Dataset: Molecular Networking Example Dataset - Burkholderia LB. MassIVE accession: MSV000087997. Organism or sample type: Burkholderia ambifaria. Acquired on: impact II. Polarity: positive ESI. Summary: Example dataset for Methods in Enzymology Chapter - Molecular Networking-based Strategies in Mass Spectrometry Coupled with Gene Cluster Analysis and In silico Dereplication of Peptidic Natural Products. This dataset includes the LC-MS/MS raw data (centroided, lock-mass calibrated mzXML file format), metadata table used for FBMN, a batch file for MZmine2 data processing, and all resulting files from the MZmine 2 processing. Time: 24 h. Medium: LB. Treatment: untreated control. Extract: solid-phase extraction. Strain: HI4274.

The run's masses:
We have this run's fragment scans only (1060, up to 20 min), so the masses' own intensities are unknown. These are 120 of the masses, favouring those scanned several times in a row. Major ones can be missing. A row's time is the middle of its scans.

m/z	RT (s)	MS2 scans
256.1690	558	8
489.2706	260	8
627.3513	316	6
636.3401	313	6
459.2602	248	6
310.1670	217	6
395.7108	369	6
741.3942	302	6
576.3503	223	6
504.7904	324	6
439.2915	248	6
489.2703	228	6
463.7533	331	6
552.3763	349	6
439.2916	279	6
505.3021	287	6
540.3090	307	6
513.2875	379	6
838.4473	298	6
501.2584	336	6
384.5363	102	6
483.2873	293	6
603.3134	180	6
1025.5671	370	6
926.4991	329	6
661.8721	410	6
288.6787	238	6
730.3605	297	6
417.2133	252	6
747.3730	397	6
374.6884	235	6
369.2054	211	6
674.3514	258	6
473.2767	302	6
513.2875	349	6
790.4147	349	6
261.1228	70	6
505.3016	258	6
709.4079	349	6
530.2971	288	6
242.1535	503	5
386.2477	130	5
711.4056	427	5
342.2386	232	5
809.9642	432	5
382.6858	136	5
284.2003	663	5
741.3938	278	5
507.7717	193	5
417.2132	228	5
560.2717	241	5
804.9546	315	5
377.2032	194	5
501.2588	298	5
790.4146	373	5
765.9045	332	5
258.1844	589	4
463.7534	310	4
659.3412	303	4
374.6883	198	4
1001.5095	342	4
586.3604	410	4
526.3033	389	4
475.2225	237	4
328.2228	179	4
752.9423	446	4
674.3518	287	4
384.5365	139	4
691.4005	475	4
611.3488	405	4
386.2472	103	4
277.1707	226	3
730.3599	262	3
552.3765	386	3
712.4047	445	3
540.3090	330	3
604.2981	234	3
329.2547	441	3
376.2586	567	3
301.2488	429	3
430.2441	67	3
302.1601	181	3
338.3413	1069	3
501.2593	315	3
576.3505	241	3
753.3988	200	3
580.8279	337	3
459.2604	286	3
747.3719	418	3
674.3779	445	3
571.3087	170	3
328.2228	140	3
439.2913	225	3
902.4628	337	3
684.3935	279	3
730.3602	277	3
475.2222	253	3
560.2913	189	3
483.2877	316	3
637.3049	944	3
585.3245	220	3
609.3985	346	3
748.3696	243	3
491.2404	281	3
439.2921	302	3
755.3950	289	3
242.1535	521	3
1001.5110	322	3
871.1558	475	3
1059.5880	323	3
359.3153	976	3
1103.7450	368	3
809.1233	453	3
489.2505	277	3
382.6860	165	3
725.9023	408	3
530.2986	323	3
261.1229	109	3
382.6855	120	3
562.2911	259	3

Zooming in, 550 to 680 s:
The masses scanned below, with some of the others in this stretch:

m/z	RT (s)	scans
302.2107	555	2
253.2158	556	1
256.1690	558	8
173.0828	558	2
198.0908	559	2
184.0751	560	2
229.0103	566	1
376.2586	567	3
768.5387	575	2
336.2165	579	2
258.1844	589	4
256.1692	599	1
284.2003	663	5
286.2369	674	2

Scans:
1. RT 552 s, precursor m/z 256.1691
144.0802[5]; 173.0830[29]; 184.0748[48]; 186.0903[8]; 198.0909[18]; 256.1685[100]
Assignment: Formula only (level 4): ion C17H22NO+; adduct uncertain.
Peak formulas, by exact mass: 144.0802 = C10H10N+ | 173.0830 = C11H11NO+• | 184.0748 = C12H10NO+ | 186.0903 = C12H12NO+ | 198.0909 = C13H12NO+ | 256.1685 = C17H22NO+ precursor

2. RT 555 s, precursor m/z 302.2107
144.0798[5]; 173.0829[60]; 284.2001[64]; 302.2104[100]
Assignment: Likely formula C19H27NO2 ([M+H]+, ion C19H28NO2+). Class: Quinolines and derivatives.
Peak formulas, by exact mass: 144.0798 = C10H10N+ | 173.0829 = C11H11NO+• | 284.2001 = C19H26NO+ | 302.2104 = C19H28NO2+ precursor

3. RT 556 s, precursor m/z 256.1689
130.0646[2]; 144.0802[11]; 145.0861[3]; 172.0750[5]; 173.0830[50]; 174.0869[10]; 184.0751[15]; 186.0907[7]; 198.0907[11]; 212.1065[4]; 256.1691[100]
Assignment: [M+H]+ of 2-(2-Heptenyl)-3-methyl-4-quinolinol (C17H21NO); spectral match. CCCCC=CCc1[nH]c2ccccc2c(=O)c1C. Compound class: Quinolines and derivatives.
Peak formulas, by exact mass: 130.0646 = C9H8N+ | 144.0802 = C10H10N+ | 172.0750 = C11H10NO+ (piece *Cc1[nH]c2ccccc2c(=O)c1C) | 173.0830 = C11H11NO+• | 184.0751 = C12H10NO+ | 186.0907 = C12H12NO+ | 198.0907 = C13H12NO+ (piece *C=CCc1[nH]c2ccccc2c(=O)c1C) | 212.1065 = C14H14NO+ | 256.1691 = C17H22NO+ precursor

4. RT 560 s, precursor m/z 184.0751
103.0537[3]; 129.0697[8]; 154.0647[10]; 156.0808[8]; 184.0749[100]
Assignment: Likely formula C12H9NO ([M+H]+, ion C12H10NO+).
Peak formulas, by exact mass: 103.0537 = C8H7+ | 129.0697 = C10H9+ | 154.0647 = C11H8N+ | 156.0808 = C11H10N+ | 184.0749 = C12H10NO+ precursor

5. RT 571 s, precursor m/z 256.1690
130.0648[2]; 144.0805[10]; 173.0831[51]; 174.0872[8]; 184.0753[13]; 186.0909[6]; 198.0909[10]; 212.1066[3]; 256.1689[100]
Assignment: Neutral formula C17H21NO ([M+H]+); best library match 2-(2-Heptenyl)-3-methyl-4-quinolinol, SMILES CCCCC=CCc1[nH]c2ccccc2c(=O)c1C. Belongs to Organoheterocyclic compounds > Quinolines and derivatives.
Peak formulas, by exact mass: 130.0648 = C9H8N+ | 144.0805 = C10H10N+ | 173.0831 = C11H11NO+• | 184.0753 = C12H10NO+ | 186.0909 = C12H12NO+ | 198.0909 = C13H12NO+ (piece *C=CCc1[nH]c2ccccc2c(=O)c1C) | 212.1066 = C14H14NO+ | 256.1689 = C17H22NO+ precursor

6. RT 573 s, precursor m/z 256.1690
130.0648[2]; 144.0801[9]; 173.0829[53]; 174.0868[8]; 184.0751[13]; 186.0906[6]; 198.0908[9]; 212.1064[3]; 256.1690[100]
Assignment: Neutral formula C17H21NO ([M+H]+); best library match 2-(2-Heptenyl)-3-methyl-4-quinolinol, SMILES CCCCC=CCc1[nH]c2ccccc2c(=O)c1C. Compound class: Organoheterocyclic compounds > Quinolines and derivatives.
Peak formulas, by exact mass: 130.0648 = C9H8N+ | 144.0801 = C10H10N+ | 173.0829 = C11H11NO+• | 184.0751 = C12H10NO+ | 186.0906 = C12H12NO+ | 198.0908 = C13H12NO+ (piece *C=CCc1[nH]c2ccccc2c(=O)c1C) | 212.1064 = C14H14NO+ | 256.1690 = C17H22NO+ precursor

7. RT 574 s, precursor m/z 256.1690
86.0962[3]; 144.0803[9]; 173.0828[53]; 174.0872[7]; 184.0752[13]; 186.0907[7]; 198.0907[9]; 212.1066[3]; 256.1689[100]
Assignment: C17H21NO, seen as [M+H]+. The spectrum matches 2-(2-Heptenyl)-3-methyl-4-quinolinol, CCCCC=CCc1[nH]c2ccccc2c(=O)c1C (MSI level 2). Compound class: Organoheterocyclic compounds / Quinolines and derivatives.
Peak formulas, by exact mass: 144.0803 = C10H10N+ | 173.0828 = C11H11NO+• | 184.0752 = C12H10NO+ | 186.0907 = C12H12NO+ | 198.0907 = C13H12NO+ (piece *C=CCc1[nH]c2ccccc2c(=O)c1C) | 212.1066 = C14H14NO+ | 256.1689 = C17H22NO+ precursor

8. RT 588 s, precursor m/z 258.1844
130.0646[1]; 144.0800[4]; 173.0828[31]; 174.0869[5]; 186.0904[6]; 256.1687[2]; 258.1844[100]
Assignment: HMHQ, C17H23NO, [M+H]+, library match (level 2). SMILES CCCCCCCc1[nH]c2ccccc2c(=O)c1C. Class: Organoheterocyclic compounds / Quinolines and derivatives.
Peak formulas, by exact mass: 130.0646 = C9H8N+ | 144.0800 = C10H10N+ | 173.0828 = C11H11NO+• | 186.0904 = C12H12NO+ (piece *CCc1[nH]c2ccccc2c(=O)c1C) | 258.1844 = C17H24NO+ precursor

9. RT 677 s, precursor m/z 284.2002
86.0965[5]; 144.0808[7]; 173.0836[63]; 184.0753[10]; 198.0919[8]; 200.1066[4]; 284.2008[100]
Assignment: Likely formula C19H25NO ([M+H]+, ion C19H26NO+). Class: Quinolines and derivatives.
Peak formulas, by exact mass: 86.0965 = C5H12N+ | 144.0808 = C10H10N+ | 173.0836 = C11H11NO+• | 184.0753 = C12H10NO+ | 200.1066 = C13H14NO+ | 284.2008 = C19H26NO+ precursor
Structure candidates for C19H25NO [M+H]+, most likely first: 3-methyl-2-[(E)-non-2-enyl]-1H-quinolin-4-one, CCCCCCC=CCc1[nH]c2ccccc2c(=O)c1C (49%) | 2-methyl-3-[(E)-non-1-enyl]-1H-quinolin-4-one, CCCCCCCC=Cc1c(C)[nH]c2ccccc2c1=O (6%) | 3-methyl-2-[(E)-7-methyloct-5-enyl]-1H-quinolin-4-one, Cc1c(CCCCC=CC(C)C)[nH]c2ccccc2c1=O (4%) | not listed (41%)

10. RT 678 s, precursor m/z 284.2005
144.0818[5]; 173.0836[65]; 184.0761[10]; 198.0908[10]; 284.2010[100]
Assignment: Likely formula C19H25NO ([M+H]+, ion C19H26NO+). Class: Quinolines and derivatives.
Peak formulas, by exact mass: 173.0836 = C11H11NO+• | 184.0761 = C12H10NO+ | 198.0908 = C13H12NO+ | 284.2010 = C19H26NO+ precursor
Structure candidates for C19H25NO [M+H]+, most likely first: 3-methyl-2-[(E)-non-2-enyl]-1H-quinolin-4-one, CCCCCCC=CCc1[nH]c2ccccc2c(=O)c1C (48%) | not listed (52%)

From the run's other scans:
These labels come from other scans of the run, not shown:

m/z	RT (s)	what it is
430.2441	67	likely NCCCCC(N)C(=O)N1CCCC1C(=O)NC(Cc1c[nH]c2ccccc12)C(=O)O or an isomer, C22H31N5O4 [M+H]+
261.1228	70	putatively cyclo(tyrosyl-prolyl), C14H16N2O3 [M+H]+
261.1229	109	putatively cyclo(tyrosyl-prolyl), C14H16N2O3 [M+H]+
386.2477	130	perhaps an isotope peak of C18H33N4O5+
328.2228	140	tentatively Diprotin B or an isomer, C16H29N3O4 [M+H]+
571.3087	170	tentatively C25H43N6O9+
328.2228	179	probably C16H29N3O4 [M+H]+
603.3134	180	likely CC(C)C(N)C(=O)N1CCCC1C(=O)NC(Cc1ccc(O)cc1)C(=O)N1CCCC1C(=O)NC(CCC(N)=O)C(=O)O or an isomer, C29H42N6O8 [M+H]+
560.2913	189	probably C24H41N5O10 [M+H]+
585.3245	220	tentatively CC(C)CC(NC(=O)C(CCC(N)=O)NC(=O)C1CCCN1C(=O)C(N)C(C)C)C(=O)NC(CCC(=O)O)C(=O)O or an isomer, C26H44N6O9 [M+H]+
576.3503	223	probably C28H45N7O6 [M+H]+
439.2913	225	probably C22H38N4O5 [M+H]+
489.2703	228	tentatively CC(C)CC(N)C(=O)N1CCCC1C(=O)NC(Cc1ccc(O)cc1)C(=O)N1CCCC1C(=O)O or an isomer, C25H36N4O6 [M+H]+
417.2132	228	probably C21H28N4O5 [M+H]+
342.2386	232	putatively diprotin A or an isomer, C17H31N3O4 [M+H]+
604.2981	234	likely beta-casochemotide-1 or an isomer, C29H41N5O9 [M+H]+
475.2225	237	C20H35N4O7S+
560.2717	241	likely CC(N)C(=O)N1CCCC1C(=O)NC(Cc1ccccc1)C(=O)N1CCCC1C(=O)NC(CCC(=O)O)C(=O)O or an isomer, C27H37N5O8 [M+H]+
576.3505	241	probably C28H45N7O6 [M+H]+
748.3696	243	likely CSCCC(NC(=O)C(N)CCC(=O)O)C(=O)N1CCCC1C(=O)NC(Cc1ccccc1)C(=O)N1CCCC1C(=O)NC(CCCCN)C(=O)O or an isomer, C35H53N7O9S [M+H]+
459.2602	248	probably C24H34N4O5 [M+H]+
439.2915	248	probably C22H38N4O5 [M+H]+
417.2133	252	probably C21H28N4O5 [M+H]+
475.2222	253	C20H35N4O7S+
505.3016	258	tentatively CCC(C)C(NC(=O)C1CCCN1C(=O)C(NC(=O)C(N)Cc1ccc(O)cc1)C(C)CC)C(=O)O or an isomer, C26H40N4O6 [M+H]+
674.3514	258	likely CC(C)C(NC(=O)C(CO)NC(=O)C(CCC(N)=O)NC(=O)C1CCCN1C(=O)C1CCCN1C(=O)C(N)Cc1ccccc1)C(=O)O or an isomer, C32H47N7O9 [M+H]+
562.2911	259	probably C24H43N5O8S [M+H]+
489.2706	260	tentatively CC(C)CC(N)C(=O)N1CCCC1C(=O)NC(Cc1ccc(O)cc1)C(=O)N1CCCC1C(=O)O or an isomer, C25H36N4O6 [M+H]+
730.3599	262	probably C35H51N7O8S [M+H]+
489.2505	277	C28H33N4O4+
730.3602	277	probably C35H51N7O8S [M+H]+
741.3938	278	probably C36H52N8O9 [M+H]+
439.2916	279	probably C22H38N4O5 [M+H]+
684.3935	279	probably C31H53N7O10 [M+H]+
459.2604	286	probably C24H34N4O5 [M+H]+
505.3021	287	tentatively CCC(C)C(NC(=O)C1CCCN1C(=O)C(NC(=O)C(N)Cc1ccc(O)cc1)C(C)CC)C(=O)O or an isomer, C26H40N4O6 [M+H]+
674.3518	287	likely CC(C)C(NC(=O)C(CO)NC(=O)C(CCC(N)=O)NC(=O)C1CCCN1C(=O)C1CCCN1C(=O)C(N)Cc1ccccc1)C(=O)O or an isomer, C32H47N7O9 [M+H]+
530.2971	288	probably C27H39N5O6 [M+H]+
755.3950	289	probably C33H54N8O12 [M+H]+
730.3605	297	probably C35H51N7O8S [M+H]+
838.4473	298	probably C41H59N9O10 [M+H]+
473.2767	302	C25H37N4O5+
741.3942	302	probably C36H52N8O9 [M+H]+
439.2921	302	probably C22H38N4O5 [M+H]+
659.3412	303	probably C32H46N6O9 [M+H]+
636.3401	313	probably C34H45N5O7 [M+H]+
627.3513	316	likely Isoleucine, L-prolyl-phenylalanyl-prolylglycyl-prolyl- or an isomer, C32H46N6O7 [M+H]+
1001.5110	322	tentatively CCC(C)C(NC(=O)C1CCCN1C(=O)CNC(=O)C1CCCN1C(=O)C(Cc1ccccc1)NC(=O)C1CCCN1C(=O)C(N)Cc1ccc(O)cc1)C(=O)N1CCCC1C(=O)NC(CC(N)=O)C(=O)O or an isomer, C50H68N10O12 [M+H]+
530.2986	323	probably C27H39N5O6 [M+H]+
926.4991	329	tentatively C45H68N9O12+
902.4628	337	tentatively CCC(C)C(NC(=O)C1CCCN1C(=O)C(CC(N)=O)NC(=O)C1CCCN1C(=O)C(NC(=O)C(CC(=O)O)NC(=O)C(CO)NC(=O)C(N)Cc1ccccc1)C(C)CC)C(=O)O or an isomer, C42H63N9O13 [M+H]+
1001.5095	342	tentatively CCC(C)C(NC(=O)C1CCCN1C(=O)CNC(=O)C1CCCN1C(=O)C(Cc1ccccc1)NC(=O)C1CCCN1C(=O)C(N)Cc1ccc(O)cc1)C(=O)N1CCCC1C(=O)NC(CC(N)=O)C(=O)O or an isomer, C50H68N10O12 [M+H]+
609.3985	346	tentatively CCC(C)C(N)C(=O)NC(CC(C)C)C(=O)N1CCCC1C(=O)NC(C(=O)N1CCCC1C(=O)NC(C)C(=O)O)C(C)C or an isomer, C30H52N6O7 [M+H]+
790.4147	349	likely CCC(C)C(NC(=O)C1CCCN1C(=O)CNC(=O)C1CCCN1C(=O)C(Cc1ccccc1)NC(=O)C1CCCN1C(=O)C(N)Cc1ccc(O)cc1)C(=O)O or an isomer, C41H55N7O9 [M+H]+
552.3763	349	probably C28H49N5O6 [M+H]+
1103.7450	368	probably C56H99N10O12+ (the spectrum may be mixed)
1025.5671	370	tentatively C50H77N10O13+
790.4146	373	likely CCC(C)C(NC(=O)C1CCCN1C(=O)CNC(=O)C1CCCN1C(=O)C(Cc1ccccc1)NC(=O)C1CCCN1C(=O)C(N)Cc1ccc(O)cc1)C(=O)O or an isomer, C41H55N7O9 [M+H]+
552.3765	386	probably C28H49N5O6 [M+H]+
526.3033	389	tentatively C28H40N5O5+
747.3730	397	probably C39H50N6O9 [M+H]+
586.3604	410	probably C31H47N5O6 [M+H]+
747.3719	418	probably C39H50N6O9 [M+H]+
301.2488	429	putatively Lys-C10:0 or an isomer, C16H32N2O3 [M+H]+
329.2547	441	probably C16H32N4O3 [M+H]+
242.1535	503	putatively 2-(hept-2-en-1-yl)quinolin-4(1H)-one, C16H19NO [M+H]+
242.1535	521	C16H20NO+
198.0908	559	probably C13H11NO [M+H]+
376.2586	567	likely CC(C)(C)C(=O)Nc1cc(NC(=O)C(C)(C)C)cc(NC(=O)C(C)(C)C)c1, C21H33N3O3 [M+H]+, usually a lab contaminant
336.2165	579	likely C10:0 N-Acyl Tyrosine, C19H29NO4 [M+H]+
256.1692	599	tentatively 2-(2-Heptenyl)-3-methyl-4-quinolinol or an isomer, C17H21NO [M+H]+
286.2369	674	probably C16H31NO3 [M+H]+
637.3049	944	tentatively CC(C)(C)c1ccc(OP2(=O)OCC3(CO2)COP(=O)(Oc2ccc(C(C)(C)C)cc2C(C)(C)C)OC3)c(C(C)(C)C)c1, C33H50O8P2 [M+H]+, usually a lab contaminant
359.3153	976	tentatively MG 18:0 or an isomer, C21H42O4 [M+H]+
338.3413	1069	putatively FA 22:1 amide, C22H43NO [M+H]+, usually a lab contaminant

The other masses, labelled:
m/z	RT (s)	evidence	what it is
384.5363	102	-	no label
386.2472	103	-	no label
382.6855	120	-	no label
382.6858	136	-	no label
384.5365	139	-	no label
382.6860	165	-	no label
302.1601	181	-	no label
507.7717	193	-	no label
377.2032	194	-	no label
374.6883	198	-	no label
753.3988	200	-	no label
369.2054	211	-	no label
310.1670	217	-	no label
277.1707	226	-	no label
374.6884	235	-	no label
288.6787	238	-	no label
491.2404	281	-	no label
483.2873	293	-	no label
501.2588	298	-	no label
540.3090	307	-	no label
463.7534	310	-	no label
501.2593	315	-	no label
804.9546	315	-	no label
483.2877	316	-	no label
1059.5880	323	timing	probably [2M+H]+ of the molecule that gives 530.2986 (C27H39N5O6)
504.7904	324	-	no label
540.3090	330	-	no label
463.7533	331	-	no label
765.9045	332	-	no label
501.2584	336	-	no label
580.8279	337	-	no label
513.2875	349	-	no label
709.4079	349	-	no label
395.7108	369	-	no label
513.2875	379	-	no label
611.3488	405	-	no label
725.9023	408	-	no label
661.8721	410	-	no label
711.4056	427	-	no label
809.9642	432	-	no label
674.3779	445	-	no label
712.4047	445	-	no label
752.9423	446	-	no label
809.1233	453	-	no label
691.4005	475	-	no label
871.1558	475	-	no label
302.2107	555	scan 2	probably C19H27NO2 [M+H]+
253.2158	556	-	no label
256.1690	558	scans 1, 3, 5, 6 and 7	putatively 2-(2-Heptenyl)-3-methyl-4-quinolinol, C17H21NO [M+H]+
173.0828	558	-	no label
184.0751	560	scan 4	probably C12H9NO [M+H]+
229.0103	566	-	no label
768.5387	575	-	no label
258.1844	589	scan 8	putatively HMHQ, C17H23NO [M+H]+
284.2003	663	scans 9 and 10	probably C19H25NO [M+H]+

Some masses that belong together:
- At 323 s, 2 masses probably come from one molecule, C27H39N5O6: 530.2986 [M+H]+ and 1059.5880 [2M+H]+.